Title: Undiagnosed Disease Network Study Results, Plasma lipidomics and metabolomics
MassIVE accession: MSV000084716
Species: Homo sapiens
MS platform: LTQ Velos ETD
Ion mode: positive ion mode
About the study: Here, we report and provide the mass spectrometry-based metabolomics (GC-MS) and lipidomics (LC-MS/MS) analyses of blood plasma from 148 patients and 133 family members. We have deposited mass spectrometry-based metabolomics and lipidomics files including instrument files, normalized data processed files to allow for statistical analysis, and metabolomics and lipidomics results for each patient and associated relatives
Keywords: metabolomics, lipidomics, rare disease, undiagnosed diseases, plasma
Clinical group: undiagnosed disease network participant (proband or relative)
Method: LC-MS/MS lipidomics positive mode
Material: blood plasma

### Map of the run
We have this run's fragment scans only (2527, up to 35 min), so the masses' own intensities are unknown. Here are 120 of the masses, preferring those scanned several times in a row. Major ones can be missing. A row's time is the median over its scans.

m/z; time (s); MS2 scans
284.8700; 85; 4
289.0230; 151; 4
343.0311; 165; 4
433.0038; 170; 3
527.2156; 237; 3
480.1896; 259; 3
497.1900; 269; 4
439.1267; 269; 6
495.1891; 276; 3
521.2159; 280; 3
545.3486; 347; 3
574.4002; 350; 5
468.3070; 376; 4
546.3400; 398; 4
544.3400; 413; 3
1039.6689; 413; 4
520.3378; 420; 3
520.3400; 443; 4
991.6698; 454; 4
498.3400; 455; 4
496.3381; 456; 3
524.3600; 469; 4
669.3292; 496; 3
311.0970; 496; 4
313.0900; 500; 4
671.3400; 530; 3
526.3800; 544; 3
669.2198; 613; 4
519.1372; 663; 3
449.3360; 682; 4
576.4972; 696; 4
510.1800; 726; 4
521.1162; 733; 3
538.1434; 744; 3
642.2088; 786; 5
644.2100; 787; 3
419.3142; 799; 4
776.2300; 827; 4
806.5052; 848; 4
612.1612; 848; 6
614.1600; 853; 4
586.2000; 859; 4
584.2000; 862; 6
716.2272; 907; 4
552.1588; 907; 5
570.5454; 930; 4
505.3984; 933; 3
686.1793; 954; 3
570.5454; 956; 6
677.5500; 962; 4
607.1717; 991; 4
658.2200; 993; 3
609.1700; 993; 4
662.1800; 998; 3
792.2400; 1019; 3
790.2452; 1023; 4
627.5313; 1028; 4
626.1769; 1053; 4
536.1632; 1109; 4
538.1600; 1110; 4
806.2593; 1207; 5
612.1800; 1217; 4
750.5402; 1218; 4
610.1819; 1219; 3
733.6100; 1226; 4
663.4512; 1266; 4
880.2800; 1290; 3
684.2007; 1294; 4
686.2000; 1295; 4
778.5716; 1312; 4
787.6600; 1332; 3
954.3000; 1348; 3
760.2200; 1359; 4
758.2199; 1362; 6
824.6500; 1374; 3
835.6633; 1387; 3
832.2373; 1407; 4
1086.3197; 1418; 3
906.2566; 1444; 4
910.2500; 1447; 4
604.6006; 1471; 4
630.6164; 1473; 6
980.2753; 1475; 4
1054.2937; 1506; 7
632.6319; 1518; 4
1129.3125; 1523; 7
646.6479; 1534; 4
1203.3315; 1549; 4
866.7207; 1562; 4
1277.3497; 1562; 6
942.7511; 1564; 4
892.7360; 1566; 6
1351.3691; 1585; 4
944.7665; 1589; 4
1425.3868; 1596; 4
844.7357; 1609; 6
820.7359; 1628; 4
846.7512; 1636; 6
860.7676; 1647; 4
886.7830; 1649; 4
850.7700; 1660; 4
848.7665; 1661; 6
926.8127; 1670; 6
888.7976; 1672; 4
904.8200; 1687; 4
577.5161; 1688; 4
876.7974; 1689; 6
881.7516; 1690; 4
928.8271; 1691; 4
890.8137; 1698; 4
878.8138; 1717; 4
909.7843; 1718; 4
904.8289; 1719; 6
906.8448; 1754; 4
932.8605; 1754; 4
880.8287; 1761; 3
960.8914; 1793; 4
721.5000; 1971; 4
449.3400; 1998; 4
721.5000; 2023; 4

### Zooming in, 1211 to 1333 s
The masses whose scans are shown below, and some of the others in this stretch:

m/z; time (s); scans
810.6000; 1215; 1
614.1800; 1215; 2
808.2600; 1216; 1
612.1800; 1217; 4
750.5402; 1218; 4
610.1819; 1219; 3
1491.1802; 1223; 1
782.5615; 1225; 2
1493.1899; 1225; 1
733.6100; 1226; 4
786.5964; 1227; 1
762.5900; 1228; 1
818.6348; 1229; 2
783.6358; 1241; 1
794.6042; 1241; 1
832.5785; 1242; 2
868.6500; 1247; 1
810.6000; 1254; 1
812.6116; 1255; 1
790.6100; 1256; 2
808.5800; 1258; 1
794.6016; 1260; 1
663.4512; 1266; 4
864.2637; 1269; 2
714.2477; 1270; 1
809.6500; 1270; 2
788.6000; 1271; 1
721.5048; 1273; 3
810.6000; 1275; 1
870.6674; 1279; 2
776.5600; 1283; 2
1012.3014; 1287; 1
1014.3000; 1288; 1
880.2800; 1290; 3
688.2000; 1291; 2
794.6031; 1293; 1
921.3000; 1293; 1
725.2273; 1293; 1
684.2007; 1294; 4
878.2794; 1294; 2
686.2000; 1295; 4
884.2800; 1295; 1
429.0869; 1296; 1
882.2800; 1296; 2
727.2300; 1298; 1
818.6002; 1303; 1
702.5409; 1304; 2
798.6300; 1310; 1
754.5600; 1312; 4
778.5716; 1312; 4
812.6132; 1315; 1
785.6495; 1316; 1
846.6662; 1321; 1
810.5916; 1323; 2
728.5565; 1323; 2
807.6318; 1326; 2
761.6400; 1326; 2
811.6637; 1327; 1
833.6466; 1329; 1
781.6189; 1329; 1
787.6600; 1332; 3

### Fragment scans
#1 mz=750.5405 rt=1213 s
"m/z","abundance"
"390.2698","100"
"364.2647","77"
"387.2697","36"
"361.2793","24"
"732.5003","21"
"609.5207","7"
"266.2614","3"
Ion formula C43H77NO7P+; adduct and structure open. A better scan would help confirm this.

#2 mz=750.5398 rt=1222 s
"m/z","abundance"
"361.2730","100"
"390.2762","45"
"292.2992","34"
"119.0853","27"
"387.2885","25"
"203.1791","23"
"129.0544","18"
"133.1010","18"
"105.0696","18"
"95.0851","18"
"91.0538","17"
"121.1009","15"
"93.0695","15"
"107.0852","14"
Ion formula C43H77NO7P+; adduct and structure open. Class: Glycerophospholipids.
Peaks:
  91.0538: C7H7+
  93.0695: C7H9+
  95.0851: C7H11+
  105.0696: C8H9+
  107.0852: C8H11+
  119.0853: C9H11+
  121.1009: C9H13+
  129.0544: C6H9O3+
  133.1010: C10H13+
  203.1791: C15H23+
  292.2992: C20H38N+
  361.2730: C23H37O3+
  387.2885: C25H39O3+
  390.2762: C20H41NO4P+

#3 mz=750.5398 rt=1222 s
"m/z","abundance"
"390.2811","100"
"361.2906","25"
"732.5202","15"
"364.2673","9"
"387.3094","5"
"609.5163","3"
Best ion formula, uncertain: C43H77NO7P+. A better scan would help confirm this.

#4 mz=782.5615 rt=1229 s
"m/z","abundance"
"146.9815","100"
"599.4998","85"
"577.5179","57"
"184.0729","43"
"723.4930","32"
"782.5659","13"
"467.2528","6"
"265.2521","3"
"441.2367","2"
[M+Na]+ of PC 34:1, C42H82NO8P.
Peaks:
  146.9815: C2H5NaO4P+
  467.2528: C23H41NaO6P+
  723.4930: C39H73NaO8P+ loss of C3H9N
  782.5659: C42H82NNaO8P+ (precursor)

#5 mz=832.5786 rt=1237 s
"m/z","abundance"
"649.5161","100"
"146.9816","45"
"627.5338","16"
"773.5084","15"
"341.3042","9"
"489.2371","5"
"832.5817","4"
Tentatively the lipid PC 38:4 (C46H84NO8P, [M+Na]+).
Peaks:
  146.9816: C2H5NaO4P+
  341.3042: C21H41O3+
  489.2371: C25H39NaO6P+
  773.5084: C43H75NaO8P+ loss of C3H9N
  832.5817: C46H84NNaO8P+ (precursor)

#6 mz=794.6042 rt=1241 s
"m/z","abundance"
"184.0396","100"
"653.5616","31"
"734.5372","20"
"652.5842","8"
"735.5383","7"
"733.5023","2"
Likely the lipid PC O-38:5 (C46H84NO7P, [M+H]+).
Peaks:
  184.0396: C11H6NO2+
  653.5616: C40H78O4P+

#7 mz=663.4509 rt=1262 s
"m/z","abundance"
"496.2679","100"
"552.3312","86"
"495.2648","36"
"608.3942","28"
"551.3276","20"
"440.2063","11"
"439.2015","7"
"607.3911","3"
Likely Tris(2,4-di-tert-butylphenyl)phosphate, CC(C)(C)c1ccc(OP(=O)(Oc2ccc(C(C)(C)C)cc2C(C)(C)C)Oc2ccc(C(C)(C)C)cc2C(C)(C)C)c(C(C)(C)C)c1 (C42H63O4P, [M+H]+).

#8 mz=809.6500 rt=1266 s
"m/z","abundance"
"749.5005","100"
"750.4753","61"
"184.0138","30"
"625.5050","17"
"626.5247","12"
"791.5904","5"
Best ion formula, uncertain: C47H90N2O6P+. A better scan would help confirm this. Some main peaks are unassigned, so the spectrum may be mixed.

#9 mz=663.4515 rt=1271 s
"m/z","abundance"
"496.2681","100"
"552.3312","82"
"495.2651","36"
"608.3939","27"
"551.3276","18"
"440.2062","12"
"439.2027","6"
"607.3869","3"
Likely Tris(2,4-di-tert-butylphenyl)phosphate, CC(C)(C)c1ccc(OP(=O)(Oc2ccc(C(C)(C)C)cc2C(C)(C)C)Oc2ccc(C(C)(C)C)cc2C(C)(C)C)c(C(C)(C)C)c1 (C42H63O4P, [M+H]+).

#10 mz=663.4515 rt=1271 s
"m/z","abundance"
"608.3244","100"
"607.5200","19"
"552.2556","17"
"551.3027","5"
Ion formula C42H64O4P+; adduct and structure open. A better scan would help confirm this. Some main peaks are unassigned, so the spectrum may be mixed.

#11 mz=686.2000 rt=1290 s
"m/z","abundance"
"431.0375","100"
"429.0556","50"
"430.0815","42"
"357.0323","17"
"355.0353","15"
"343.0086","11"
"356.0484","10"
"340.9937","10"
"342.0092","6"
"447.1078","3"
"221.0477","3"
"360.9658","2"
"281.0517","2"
Reads as siloxane background ion. A better scan would help confirm this.

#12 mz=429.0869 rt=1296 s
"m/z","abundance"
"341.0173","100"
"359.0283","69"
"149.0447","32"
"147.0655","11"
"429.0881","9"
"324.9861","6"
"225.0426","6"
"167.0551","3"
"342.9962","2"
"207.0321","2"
Reads as siloxane background ion.

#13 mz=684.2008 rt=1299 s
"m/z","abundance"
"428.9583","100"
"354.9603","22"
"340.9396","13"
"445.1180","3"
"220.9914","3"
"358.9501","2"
Reads as siloxane background ion. A better scan would help confirm this.

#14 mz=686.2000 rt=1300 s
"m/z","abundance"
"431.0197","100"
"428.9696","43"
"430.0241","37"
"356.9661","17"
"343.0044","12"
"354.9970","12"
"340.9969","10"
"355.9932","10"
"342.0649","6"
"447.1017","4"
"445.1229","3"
Reads as siloxane background ion. A better scan would help confirm this.

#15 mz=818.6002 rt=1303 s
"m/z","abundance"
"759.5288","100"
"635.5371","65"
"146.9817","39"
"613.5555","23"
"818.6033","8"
Likely formula C46H86NO7P ([M+Na]+, ion C46H86NNaO7P+).
Peaks:
  146.9817: C2H5NaO4P+
  613.5555: C41H73O3+
  759.5288: C43H77NaO7P+ loss of C3H9N
  818.6033: C46H86NNaO7P+ (precursor)

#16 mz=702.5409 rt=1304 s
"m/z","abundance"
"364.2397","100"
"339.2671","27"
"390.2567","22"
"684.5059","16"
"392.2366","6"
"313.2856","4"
Best ion formula, uncertain: C39H77NO7P+. A better scan would help confirm this.
Peaks:
  339.2671: C24H35O+
  684.5059: C39H73O7P+•

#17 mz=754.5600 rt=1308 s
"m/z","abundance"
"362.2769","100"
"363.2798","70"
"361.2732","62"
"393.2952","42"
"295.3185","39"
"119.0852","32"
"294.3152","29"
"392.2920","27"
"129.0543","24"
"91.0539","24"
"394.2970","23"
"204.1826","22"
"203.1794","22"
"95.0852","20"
Small ions: 129.0543 C6H9O3+, 119.0852 C9H11+, 95.0852 C7H11+, 91.0539 C7H7+. No confident formula. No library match.

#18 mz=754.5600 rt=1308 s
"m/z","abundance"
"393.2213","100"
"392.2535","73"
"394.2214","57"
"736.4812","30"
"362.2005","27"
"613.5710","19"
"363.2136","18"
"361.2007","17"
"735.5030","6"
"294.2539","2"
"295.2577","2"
Ranked ion formulas (unconfirmed): C46H76NO7+ 0.43. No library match.

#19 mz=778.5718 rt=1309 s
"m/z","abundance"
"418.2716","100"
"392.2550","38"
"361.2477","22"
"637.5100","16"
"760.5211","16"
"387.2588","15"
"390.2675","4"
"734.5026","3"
Ion formula C45H81NO7P+; adduct and structure open. Class: Glycerophospholipids. A better scan would help confirm this.
Peaks:
  392.2550: C19H39NO5P+

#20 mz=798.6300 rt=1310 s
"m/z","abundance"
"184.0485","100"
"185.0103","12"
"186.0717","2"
Tentatively the lipid PC 38:1 (C46H90NO8P, [M+H-H2O]+). A better scan would help confirm this.

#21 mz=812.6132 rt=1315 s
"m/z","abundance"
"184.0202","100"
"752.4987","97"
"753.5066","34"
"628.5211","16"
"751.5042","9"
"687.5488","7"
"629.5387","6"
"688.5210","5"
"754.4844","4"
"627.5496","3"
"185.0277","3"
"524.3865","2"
Best ion formula, uncertain: C46H87NO8P+. A better scan would help confirm this. Some main peaks are unassigned, so the spectrum may be mixed.

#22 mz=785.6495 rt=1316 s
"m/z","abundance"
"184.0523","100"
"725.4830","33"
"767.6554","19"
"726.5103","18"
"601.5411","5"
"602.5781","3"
Likely the lipid SM 40:2;O2 (C45H89N2O6P, [M+H]+). A better scan would help confirm this.

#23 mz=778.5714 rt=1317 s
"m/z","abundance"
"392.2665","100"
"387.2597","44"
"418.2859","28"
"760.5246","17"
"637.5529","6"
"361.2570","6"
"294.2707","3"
Likely formula C45H80NO7P ([M+H]+, ion C45H81NO7P+). A better scan would help confirm this.

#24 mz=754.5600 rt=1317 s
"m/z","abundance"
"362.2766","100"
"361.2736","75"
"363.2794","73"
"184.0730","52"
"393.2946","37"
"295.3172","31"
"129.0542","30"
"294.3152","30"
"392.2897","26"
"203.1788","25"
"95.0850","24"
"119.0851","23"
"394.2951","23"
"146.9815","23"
Small ions: 129.0542 C6H9O3+, 119.0851 C9H11+, 95.0850 C7H11+. No confident formula. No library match.

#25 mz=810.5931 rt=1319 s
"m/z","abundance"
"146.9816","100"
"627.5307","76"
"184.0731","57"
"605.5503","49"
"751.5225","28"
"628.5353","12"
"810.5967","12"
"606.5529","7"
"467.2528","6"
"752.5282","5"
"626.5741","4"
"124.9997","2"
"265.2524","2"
Best ion formula, uncertain: C44H86NNaO8P+. A better scan would help confirm this.
Peaks:
  146.9816: C2H5NaO4P+
  467.2528: C23H41NaO6P+
  605.5503: C39H73O4+
  751.5225: C41H77NaO8P+ loss of C3H9N
  810.5967: C44H86NNaO8P+ (precursor)

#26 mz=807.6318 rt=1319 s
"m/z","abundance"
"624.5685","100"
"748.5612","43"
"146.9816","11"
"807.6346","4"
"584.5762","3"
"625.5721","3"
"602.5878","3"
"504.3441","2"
Tentatively the lipid SM 40:2;O2 (C45H89N2O6P, [M+Na]+).
Peaks:
  146.9816: C2H5NaO4P+
  748.5612: C42H80NNaO6P+ loss of C3H9N
  807.6346: C45H89N2NaO6P+ (precursor)

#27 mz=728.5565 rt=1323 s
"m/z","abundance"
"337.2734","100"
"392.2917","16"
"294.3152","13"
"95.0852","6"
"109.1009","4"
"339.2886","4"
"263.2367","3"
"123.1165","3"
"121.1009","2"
Ion formula C41H79NO7P+; adduct and structure open.
Peaks:
  95.0852: C7H11+
  294.3152: C20H40N+
  337.2734: C21H37O3+
  392.2917: C20H43NO4P+

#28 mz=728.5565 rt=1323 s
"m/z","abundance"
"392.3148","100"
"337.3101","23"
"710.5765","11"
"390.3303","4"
Best ion formula, uncertain: C41H79NO7P+. A better scan would help confirm this.
Peaks:
  337.3101: C22H41O2+
  392.3148: C24H42NO3+

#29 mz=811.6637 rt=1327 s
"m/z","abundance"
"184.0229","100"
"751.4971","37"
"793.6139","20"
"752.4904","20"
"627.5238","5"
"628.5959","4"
Best ion formula, uncertain: C47H92N2O6P+. A better scan would help confirm this.

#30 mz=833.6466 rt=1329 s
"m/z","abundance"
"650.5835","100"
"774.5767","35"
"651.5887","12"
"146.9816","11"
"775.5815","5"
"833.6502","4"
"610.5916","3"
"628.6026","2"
Likely formula C47H91N2O6P ([M+Na]+, ion C47H91N2NaO6P+).
Peaks:
  146.9816: C2H5NaO4P+
  774.5767: C44H82NNaO6P+ loss of C3H9N
  833.6502: C47H91N2NaO6P+ (precursor)

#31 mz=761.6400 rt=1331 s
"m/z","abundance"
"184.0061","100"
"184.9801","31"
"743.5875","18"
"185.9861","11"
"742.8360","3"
Best ion formula, uncertain: C43H88N2O6P+. The selected precursor is its M+2 isotope peak.

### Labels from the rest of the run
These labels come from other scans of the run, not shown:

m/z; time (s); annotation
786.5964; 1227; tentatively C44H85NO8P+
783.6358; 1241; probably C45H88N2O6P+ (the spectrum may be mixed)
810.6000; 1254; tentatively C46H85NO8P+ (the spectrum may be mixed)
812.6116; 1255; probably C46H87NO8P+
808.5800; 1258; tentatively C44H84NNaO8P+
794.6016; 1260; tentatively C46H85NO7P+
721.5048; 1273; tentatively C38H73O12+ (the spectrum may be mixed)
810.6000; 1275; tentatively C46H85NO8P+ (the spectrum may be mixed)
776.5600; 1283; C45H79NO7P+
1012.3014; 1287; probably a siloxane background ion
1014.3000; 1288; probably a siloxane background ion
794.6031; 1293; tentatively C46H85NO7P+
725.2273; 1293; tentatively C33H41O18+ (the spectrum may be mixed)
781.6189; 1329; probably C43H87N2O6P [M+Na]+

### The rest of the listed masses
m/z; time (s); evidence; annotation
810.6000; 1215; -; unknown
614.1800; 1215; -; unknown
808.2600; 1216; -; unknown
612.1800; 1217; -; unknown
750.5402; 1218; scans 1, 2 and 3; probably C43H77NO7P+
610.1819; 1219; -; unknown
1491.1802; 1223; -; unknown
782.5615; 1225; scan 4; PC 34:1, C42H82NO8P [M+Na]+
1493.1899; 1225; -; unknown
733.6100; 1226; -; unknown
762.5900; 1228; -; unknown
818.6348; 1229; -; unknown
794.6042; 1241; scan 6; likely PC O-38:5, C46H84NO7P [M+H]+
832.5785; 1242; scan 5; tentatively PC 38:4, C46H84NO8P [M+Na]+
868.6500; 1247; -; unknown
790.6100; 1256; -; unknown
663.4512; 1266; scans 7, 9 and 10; likely Tris(2,4-di-tert-butylphenyl)phosphate, C42H63O4P [M+H]+, usually a lab contaminant
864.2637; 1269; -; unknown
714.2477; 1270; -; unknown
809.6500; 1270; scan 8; tentatively C47H90N2O6P+ (the spectrum may be mixed)
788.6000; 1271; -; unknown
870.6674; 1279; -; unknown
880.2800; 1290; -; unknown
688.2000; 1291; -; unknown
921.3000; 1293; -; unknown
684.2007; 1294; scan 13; probably a siloxane background ion
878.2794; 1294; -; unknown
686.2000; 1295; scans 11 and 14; probably a siloxane background ion
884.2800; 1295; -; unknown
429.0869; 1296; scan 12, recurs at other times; probably a siloxane background ion (perhaps background, or a peak's tail)
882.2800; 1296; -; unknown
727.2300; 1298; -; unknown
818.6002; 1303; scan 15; probably C46H86NO7P [M+Na]+
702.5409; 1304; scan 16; tentatively C39H77NO7P+
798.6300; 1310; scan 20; tentatively PC 38:1, C46H90NO8P [M+H-H2O]+
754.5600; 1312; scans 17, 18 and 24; unknown
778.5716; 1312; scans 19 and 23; probably C45H80NO7P [M+H]+
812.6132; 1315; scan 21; tentatively C46H87NO8P+ (the spectrum may be mixed)
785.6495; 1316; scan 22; likely SM 40:2;O2, C45H89N2O6P [M+H]+
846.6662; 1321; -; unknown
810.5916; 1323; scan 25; tentatively C44H86NNaO8P+
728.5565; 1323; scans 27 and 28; C41H79NO7P+
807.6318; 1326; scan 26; tentatively SM 40:2;O2, C45H89N2O6P [M+Na]+
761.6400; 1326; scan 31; perhaps an isotope peak of C43H88N2O6P+
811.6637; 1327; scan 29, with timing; probably [M+H]+ of the molecule that gives 833.6466 (C47H91N2O6P)
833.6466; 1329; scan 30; probably C47H91N2O6P [M+Na]+
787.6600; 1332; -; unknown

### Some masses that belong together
- At 1329 s, 2 masses probably come from one molecule, C47H91N2O6P: 833.6466 [M+Na]+ and 811.6637 [M+H]+.